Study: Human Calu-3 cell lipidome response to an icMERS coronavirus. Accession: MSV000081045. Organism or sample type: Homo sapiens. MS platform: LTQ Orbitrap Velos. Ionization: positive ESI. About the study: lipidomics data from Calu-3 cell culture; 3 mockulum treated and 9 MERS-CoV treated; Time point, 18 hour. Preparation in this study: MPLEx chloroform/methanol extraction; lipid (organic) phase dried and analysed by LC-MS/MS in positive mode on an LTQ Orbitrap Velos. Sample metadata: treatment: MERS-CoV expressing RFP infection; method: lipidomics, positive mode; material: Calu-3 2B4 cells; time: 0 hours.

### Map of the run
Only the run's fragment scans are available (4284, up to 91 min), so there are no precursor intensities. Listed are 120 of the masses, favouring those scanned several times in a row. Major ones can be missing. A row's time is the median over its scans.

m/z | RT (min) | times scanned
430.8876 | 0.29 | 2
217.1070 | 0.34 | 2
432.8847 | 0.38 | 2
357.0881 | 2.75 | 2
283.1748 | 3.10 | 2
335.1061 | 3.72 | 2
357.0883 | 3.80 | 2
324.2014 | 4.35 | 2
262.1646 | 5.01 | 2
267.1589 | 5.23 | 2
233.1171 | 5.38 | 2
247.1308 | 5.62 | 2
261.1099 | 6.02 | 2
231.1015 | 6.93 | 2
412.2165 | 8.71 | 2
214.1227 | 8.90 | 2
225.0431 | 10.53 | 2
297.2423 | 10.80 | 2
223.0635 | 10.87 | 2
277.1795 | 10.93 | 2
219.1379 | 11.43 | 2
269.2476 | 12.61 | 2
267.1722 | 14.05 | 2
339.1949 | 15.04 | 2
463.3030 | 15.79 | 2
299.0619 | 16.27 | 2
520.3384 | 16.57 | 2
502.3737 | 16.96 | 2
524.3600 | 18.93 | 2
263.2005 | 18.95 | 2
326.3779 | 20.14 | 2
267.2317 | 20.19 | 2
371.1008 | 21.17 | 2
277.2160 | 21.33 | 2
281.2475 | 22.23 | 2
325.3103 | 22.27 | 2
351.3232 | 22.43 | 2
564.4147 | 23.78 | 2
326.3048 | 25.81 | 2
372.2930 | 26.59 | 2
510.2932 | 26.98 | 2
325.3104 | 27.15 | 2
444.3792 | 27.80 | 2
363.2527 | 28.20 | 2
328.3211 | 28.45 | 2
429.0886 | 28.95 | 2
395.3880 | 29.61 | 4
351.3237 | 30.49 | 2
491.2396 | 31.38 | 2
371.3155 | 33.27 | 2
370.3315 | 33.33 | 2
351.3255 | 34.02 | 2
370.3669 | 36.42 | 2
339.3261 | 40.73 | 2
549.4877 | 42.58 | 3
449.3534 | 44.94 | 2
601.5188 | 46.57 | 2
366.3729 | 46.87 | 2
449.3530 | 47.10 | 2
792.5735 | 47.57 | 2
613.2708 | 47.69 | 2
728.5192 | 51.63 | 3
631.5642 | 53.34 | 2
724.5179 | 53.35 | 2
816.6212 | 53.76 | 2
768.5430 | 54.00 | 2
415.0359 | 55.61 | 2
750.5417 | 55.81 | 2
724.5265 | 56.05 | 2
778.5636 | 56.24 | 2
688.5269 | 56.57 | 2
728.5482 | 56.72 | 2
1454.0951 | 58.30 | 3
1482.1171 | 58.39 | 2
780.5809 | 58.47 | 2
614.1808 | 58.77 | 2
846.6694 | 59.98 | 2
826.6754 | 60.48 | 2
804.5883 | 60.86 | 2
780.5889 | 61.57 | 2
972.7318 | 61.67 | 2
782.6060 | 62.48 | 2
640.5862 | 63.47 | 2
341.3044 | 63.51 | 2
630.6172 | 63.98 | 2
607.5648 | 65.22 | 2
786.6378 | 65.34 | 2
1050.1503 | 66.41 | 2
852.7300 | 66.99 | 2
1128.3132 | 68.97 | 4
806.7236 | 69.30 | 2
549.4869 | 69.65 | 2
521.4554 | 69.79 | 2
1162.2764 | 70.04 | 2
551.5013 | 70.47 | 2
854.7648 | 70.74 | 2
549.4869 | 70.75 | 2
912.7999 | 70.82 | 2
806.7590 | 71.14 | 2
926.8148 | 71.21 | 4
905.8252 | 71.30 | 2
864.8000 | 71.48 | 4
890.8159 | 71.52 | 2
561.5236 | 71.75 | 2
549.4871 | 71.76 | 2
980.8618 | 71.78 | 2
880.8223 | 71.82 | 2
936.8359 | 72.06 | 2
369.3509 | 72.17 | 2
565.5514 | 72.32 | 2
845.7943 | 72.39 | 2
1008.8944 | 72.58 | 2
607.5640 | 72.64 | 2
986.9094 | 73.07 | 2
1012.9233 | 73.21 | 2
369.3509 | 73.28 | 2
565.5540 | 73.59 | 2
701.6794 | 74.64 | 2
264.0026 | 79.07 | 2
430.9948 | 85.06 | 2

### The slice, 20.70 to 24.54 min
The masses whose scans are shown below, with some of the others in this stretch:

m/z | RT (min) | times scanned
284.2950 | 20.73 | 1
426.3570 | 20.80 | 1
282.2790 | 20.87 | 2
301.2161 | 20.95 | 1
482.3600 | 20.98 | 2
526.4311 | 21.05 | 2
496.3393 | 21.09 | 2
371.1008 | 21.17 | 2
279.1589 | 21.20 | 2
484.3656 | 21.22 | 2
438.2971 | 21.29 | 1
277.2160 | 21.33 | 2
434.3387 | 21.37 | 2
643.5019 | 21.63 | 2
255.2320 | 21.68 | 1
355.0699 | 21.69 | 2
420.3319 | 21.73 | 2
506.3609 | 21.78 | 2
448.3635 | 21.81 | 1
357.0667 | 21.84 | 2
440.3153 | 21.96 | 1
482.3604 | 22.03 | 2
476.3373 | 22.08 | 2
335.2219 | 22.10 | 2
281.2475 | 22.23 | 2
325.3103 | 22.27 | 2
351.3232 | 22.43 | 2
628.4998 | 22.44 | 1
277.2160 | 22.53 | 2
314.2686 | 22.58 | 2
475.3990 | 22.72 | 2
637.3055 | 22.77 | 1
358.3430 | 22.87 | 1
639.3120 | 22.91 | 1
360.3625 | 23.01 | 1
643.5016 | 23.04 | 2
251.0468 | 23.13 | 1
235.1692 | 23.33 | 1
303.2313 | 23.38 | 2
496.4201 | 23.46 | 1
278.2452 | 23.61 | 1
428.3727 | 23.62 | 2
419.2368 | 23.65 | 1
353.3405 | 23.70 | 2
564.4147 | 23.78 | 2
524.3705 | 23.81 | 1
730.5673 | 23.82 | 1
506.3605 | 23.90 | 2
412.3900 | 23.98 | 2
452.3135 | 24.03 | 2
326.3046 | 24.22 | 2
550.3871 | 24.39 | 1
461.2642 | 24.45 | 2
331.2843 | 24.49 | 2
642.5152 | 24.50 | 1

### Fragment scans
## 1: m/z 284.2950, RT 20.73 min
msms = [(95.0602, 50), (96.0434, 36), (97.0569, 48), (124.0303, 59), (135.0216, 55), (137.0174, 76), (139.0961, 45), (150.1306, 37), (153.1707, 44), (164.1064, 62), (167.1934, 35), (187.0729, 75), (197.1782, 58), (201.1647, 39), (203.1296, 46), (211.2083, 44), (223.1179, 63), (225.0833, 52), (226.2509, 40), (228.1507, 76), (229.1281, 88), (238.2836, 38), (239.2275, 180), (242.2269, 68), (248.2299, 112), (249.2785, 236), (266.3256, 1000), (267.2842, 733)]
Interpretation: Ion formula probably C18H38NO+. Much of the strong signal is not assigned to this ion.

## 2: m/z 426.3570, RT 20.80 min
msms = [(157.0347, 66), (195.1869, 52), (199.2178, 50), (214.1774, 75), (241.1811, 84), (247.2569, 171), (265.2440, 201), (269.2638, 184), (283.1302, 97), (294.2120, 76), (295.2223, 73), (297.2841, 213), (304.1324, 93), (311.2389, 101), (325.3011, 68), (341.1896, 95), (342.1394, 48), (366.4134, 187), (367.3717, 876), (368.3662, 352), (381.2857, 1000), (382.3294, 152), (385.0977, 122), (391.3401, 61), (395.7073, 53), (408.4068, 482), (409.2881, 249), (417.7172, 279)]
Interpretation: Ion formula probably C25H48NO4+.

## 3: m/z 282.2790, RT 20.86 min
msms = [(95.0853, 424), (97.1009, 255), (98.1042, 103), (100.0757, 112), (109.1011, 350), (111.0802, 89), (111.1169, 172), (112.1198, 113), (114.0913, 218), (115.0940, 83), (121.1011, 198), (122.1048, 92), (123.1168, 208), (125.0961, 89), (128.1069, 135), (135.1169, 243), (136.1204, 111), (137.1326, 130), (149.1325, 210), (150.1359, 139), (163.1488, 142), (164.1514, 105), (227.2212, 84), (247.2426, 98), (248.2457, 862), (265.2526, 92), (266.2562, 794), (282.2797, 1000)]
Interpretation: Composition C18H36NO+; not identified further. Estimated probability 0.91.
Fragment ions:
- m/z 95.0853 C7H11+ loss of C11H25NO
- m/z 97.1009 C7H13+ loss of C11H23NO
- m/z 100.0757 C5H10NO+ loss of C13H26
- m/z 109.1011 C8H13+ loss of C10H23NO
- m/z 111.0802 C7H11O+ loss of C11H25N
- m/z 111.1169 C8H15+ loss of C10H21NO
- m/z 114.0913 C6H12NO+ loss of C12H24
- m/z 121.1011 C9H13+
- m/z 123.1168 C9H15+ loss of C9H21NO
- m/z 125.0961 C8H13O+ loss of C10H23N
- m/z 128.1069 C7H14NO+ loss of C11H22
- m/z 135.1169 C10H15+
- m/z 137.1326 C10H17+ loss of C8H19NO
- m/z 149.1325 C11H17+
- m/z 247.2426 C18H31+ loss of H2O + NH3
- m/z 265.2526 C18H33O+ loss of NH3
- m/z 282.2797 precursor

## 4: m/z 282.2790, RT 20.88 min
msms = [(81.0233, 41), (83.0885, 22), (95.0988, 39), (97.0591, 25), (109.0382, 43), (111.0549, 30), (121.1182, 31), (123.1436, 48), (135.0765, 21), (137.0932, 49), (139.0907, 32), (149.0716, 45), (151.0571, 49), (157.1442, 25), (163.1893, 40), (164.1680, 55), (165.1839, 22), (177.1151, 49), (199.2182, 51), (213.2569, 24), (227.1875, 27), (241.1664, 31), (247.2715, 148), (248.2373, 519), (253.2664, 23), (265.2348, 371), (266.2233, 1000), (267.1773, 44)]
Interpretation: Ion formula probably C18H36NO+. Much of the strong signal is not assigned to this ion.

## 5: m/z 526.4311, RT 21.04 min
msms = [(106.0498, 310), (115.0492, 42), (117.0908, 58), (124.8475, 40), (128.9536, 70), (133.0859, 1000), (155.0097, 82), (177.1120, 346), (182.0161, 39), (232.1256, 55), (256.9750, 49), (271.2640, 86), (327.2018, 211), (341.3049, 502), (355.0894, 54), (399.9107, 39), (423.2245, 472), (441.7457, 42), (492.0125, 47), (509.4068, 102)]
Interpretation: Ion formula probably C27H60NO8+. The call may need more than this one scan. Estimated probability 0.66.
Fragment ions:
- m/z 117.0908 C6H13O2+
- m/z 271.2640 C17H35O2+
- m/z 327.2018 C14H31O8+ loss of C13H29N
- m/z 509.4068 C27H57O8+ loss of NH3

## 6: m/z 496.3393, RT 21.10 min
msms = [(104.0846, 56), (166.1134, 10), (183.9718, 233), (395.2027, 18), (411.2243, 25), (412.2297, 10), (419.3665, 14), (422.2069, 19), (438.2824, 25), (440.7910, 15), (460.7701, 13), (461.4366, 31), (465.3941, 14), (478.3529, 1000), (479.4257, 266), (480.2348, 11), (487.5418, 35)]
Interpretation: Composition C24H51NO7P+; not identified further. Much of the strong signal is not assigned to this ion.

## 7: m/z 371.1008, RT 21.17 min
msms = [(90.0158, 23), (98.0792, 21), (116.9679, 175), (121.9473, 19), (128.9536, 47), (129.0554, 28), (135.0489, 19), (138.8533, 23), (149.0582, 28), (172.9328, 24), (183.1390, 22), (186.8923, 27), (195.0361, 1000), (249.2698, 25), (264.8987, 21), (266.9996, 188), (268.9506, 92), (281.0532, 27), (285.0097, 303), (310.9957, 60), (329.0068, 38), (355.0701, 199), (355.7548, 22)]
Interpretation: Likely siloxane background ion. Estimated probability 0.95.

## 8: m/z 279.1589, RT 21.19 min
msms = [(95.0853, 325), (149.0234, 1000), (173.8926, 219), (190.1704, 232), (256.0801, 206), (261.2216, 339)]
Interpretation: Ion C16H23O4+, likely [M+H]+ of C16H22O4; structure open. Estimated probability 0.93. Class: Benzene and substituted derivatives. This scan alone may not settle the call.
Fragment ions:
- m/z 95.0853 C7H11+ loss of C9H12O4
- m/z 149.0234 C8H5O3+ loss of C8H18O

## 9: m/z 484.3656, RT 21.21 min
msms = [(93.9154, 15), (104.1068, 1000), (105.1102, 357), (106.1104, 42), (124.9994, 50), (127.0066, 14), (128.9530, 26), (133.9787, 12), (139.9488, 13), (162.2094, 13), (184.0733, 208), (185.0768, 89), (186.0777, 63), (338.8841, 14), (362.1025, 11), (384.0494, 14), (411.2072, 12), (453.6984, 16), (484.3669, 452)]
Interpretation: Likely the lipid LPC O-16:0 (C24H52NO6P, [M+H]+). The selected precursor is its M+2 isotope peak. Estimated probability 0.75.

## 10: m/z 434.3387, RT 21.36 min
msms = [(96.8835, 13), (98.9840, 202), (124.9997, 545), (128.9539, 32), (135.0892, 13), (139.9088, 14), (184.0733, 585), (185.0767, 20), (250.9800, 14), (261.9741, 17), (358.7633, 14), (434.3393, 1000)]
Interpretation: Ion C23H49NO4P+, likely [M+H]+ of C23H48NO4P; structure open. Estimated probability 0.83. Class: Organonitrogen compounds.
Fragment ions:
- m/z 98.9840 H4O4P+
- m/z 124.9997 C2H6O4P+
- m/z 184.0733 C5H15NO4P+
- m/z 434.3393 precursor

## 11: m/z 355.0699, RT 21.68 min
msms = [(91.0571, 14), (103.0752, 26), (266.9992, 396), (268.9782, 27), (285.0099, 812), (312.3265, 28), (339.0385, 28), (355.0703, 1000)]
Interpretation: Likely siloxane background ion. Estimated probability 0.95.

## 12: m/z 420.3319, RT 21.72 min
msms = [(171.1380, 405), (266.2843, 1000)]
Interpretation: Ion formula probably C22H46NO6+. Estimated probability 0.65.
Fragment ions:
- m/z 171.1380 C10H19O2+
- m/z 266.2843 C18H36N+ loss of C4H10O6

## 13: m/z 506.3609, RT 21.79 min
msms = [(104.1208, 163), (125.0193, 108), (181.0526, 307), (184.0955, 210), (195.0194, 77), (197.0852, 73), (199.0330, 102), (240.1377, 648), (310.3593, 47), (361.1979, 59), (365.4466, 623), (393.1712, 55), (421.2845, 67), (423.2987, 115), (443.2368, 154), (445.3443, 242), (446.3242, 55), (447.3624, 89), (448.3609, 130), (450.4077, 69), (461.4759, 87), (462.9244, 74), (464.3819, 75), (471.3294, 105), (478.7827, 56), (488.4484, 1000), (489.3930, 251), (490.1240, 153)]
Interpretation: Ion formula probably C26H53NO6P+. This scan alone may not settle the call.

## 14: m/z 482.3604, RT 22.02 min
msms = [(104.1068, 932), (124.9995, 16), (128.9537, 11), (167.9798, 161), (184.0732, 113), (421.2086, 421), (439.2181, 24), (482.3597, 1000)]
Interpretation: Likely the lipid LPC O-16:0 (C24H52NO6P, [M+H]+). Estimated probability 0.77.
Fragment ions:
- m/z 104.1068 C5H14NO+
- m/z 184.0732 C5H15NO4P+
- m/z 482.3597 precursor

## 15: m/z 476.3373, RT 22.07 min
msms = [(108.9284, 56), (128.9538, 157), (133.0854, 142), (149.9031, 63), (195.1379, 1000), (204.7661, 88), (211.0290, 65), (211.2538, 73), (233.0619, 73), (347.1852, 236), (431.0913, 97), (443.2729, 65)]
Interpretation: Ion formula probably C28H46NO5+. Estimated probability 0.55.
Fragment ions:
- m/z 195.1379 C12H19O2+
- m/z 347.1852 C20H27O5+ loss of C8H19N

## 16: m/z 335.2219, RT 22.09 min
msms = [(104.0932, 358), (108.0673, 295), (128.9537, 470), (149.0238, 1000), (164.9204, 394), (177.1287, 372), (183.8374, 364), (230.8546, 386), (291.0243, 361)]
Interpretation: Ion formula probably C20H31O4+. This scan alone may not settle the call.

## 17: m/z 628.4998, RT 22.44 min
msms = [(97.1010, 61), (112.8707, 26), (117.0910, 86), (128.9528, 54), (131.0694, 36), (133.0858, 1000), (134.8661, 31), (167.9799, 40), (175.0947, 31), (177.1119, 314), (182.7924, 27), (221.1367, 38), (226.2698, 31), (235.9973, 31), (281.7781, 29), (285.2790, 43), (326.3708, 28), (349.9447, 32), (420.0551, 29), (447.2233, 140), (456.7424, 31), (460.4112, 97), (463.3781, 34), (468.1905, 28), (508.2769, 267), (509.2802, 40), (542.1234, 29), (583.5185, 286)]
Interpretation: Ion C32H70NO10+, likely [M+NH4]+ of C32H66O10; structure open. Estimated probability 0.72. Class: Organooxygen compounds. This scan alone may not settle the call.
Fragment ions:
- m/z 97.1010 C7H13+
- m/z 117.0910 C6H13O2+
- m/z 133.0858 C6H13O3+
- m/z 177.1119 C8H17O4+
- m/z 285.2790 C18H37O2+
Candidates for C32H66O10 [M+NH4]+, with the chance of each:
- CCCCCCCCCCCCCCOCCOCCOCCOCCOCCOCCOCCOCCOCCO: 37%
- none of these: 63%

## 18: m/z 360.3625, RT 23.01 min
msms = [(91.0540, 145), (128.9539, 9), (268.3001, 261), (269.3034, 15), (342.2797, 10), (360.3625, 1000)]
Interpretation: Cetalkonium, CCCCCCCCCCCCCCCC[N+](C)(C)Cc1ccccc1 or a close isomer (C25H46N, [M]+). Estimated probability 0.97. Class: Benzene and substituted derivatives.
Fragment ions:
- m/z 91.0540 C7H7+
- m/z 268.3001 C18H38N+ loss of C7H8
- m/z 360.3625 precursor

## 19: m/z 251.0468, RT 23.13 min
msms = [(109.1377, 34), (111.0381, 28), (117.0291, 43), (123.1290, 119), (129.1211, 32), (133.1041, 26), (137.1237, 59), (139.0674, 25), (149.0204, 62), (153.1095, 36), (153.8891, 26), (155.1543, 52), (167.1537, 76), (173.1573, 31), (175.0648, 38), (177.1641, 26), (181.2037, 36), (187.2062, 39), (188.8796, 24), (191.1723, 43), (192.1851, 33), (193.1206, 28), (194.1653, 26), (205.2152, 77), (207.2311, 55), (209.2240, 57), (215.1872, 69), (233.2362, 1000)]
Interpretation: No confident formula. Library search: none.

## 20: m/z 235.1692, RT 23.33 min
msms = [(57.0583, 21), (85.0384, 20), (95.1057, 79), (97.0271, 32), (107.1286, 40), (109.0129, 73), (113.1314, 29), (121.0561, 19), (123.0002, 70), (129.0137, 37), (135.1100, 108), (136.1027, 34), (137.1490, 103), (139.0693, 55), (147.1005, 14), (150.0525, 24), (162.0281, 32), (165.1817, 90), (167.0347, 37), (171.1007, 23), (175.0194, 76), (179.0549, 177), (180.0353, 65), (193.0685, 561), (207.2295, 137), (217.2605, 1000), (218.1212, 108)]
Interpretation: Composition C15H23O2+; not identified further. This scan alone may not settle the call. Much of the strong signal is not assigned to this ion.

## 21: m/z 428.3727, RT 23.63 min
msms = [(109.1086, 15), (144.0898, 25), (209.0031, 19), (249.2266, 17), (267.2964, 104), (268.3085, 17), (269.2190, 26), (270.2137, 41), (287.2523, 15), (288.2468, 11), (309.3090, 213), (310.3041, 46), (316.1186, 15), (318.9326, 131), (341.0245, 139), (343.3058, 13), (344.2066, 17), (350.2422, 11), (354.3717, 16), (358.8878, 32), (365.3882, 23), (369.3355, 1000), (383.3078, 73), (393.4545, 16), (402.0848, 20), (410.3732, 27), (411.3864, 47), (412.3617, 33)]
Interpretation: Composition C25H50NO4+; not identified further. Estimated probability 0.92.
Fragment ions:
- m/z 369.3355 C23H45O3+ loss of C2H5NO

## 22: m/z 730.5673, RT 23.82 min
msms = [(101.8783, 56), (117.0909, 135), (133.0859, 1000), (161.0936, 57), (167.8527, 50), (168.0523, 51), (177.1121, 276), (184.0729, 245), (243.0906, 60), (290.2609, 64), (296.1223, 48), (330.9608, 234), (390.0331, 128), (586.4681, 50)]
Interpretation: [M+NH4]+ of C37H76O12; a weak lead is CCCCCCCCCCCCCCCOCCOCCOCCOCCOCCOCCOCCOCCOCCOCCOCCO or something close to it. Estimated probability 0.65.
Fragment ions:
- m/z 117.0909 C6H13O2+
- m/z 133.0859 C6H13O3+
- m/z 177.1121 C8H17O4+

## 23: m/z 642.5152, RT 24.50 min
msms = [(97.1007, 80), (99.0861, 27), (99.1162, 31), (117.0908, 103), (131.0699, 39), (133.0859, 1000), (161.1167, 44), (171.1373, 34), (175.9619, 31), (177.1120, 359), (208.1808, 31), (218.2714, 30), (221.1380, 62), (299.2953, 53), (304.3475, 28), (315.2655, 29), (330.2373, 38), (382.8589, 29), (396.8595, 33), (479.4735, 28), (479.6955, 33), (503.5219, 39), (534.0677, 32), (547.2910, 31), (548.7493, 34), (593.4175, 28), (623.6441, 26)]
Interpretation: Ion C33H72NO10+, likely [M+NH4]+ of C33H68O10; structure open. Estimated probability 0.95. Class: Organooxygen compounds.
Fragment ions:
- m/z 97.1007 C7H13+
- m/z 117.0908 C6H13O2+
- m/z 133.0859 C6H13O3+
- m/z 161.1167 C8H17O3+
- m/z 177.1120 C8H17O4+
- m/z 221.1380 C10H21O5+
- m/z 299.2953 C19H39O2+

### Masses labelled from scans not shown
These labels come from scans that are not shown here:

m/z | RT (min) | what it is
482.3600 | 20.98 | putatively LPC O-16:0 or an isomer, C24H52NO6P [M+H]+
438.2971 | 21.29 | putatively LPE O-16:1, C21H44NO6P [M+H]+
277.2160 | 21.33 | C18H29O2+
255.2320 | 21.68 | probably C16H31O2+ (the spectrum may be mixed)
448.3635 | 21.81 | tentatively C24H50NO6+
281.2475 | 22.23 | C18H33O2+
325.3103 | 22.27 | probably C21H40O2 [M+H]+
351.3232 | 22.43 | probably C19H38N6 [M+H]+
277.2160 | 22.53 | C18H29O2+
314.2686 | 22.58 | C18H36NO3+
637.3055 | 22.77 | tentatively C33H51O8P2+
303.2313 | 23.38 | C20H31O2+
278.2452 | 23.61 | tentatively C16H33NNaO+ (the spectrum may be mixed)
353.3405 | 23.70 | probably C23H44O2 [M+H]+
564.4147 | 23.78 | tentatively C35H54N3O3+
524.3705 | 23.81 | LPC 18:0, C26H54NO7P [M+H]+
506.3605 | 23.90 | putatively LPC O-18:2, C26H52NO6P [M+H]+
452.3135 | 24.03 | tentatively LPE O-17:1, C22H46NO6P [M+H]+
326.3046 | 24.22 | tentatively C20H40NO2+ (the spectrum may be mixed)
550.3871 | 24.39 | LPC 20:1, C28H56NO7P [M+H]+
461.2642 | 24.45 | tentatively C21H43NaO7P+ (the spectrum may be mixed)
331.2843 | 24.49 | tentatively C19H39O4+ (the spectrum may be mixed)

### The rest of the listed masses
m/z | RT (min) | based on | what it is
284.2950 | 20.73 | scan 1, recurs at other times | tentatively C18H38NO+ (the spectrum may be mixed) (perhaps background, or a peak's tail)
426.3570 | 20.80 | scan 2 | tentatively C25H48NO4+
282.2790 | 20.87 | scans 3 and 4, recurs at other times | C18H36NO+ (perhaps background, or a peak's tail)
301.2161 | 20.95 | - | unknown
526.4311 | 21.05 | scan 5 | tentatively C27H60NO8+
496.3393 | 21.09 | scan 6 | probably C24H51NO7P+ (the spectrum may be mixed)
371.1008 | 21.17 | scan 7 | probably a siloxane background ion
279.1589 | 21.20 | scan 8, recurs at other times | probably C16H22O4 [M+H]+ (perhaps background, or a peak's tail)
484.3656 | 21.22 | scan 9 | perhaps an isotope peak of C24H53NO6P+
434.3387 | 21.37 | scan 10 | probably C23H48NO4P [M+H]+
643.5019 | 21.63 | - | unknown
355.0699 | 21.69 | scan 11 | probably a siloxane background ion
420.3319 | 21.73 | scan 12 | tentatively C22H46NO6+
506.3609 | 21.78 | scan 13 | tentatively C26H53NO6P+
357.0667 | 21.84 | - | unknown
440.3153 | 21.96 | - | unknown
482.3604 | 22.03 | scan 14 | likely LPC O-16:0, C24H52NO6P [M+H]+
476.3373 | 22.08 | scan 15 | tentatively C28H46NO5+
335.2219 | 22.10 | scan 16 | tentatively C20H31O4+
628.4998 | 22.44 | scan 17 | probably C32H66O10 [M+NH4]+
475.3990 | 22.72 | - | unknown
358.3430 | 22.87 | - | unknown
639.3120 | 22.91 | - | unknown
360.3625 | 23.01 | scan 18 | Cetalkonium or an isomer, C25H46N [M]+, usually a lab contaminant
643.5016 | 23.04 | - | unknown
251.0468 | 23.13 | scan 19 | unknown
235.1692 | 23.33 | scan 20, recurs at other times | probably C15H23O2+ (the spectrum may be mixed) (perhaps background, or a peak's tail)
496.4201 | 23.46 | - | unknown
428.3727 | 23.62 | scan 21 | C25H50NO4+
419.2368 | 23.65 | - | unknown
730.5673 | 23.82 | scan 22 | tentatively CCCCCCCCCCCCCCCOCCOCCOCCOCCOCCOCCOCCOCCOCCOCCOCCO or an isomer, C37H76O12 [M+NH4]+, usually a lab contaminant
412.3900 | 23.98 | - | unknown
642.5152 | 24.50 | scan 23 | probably C33H68O10 [M+NH4]+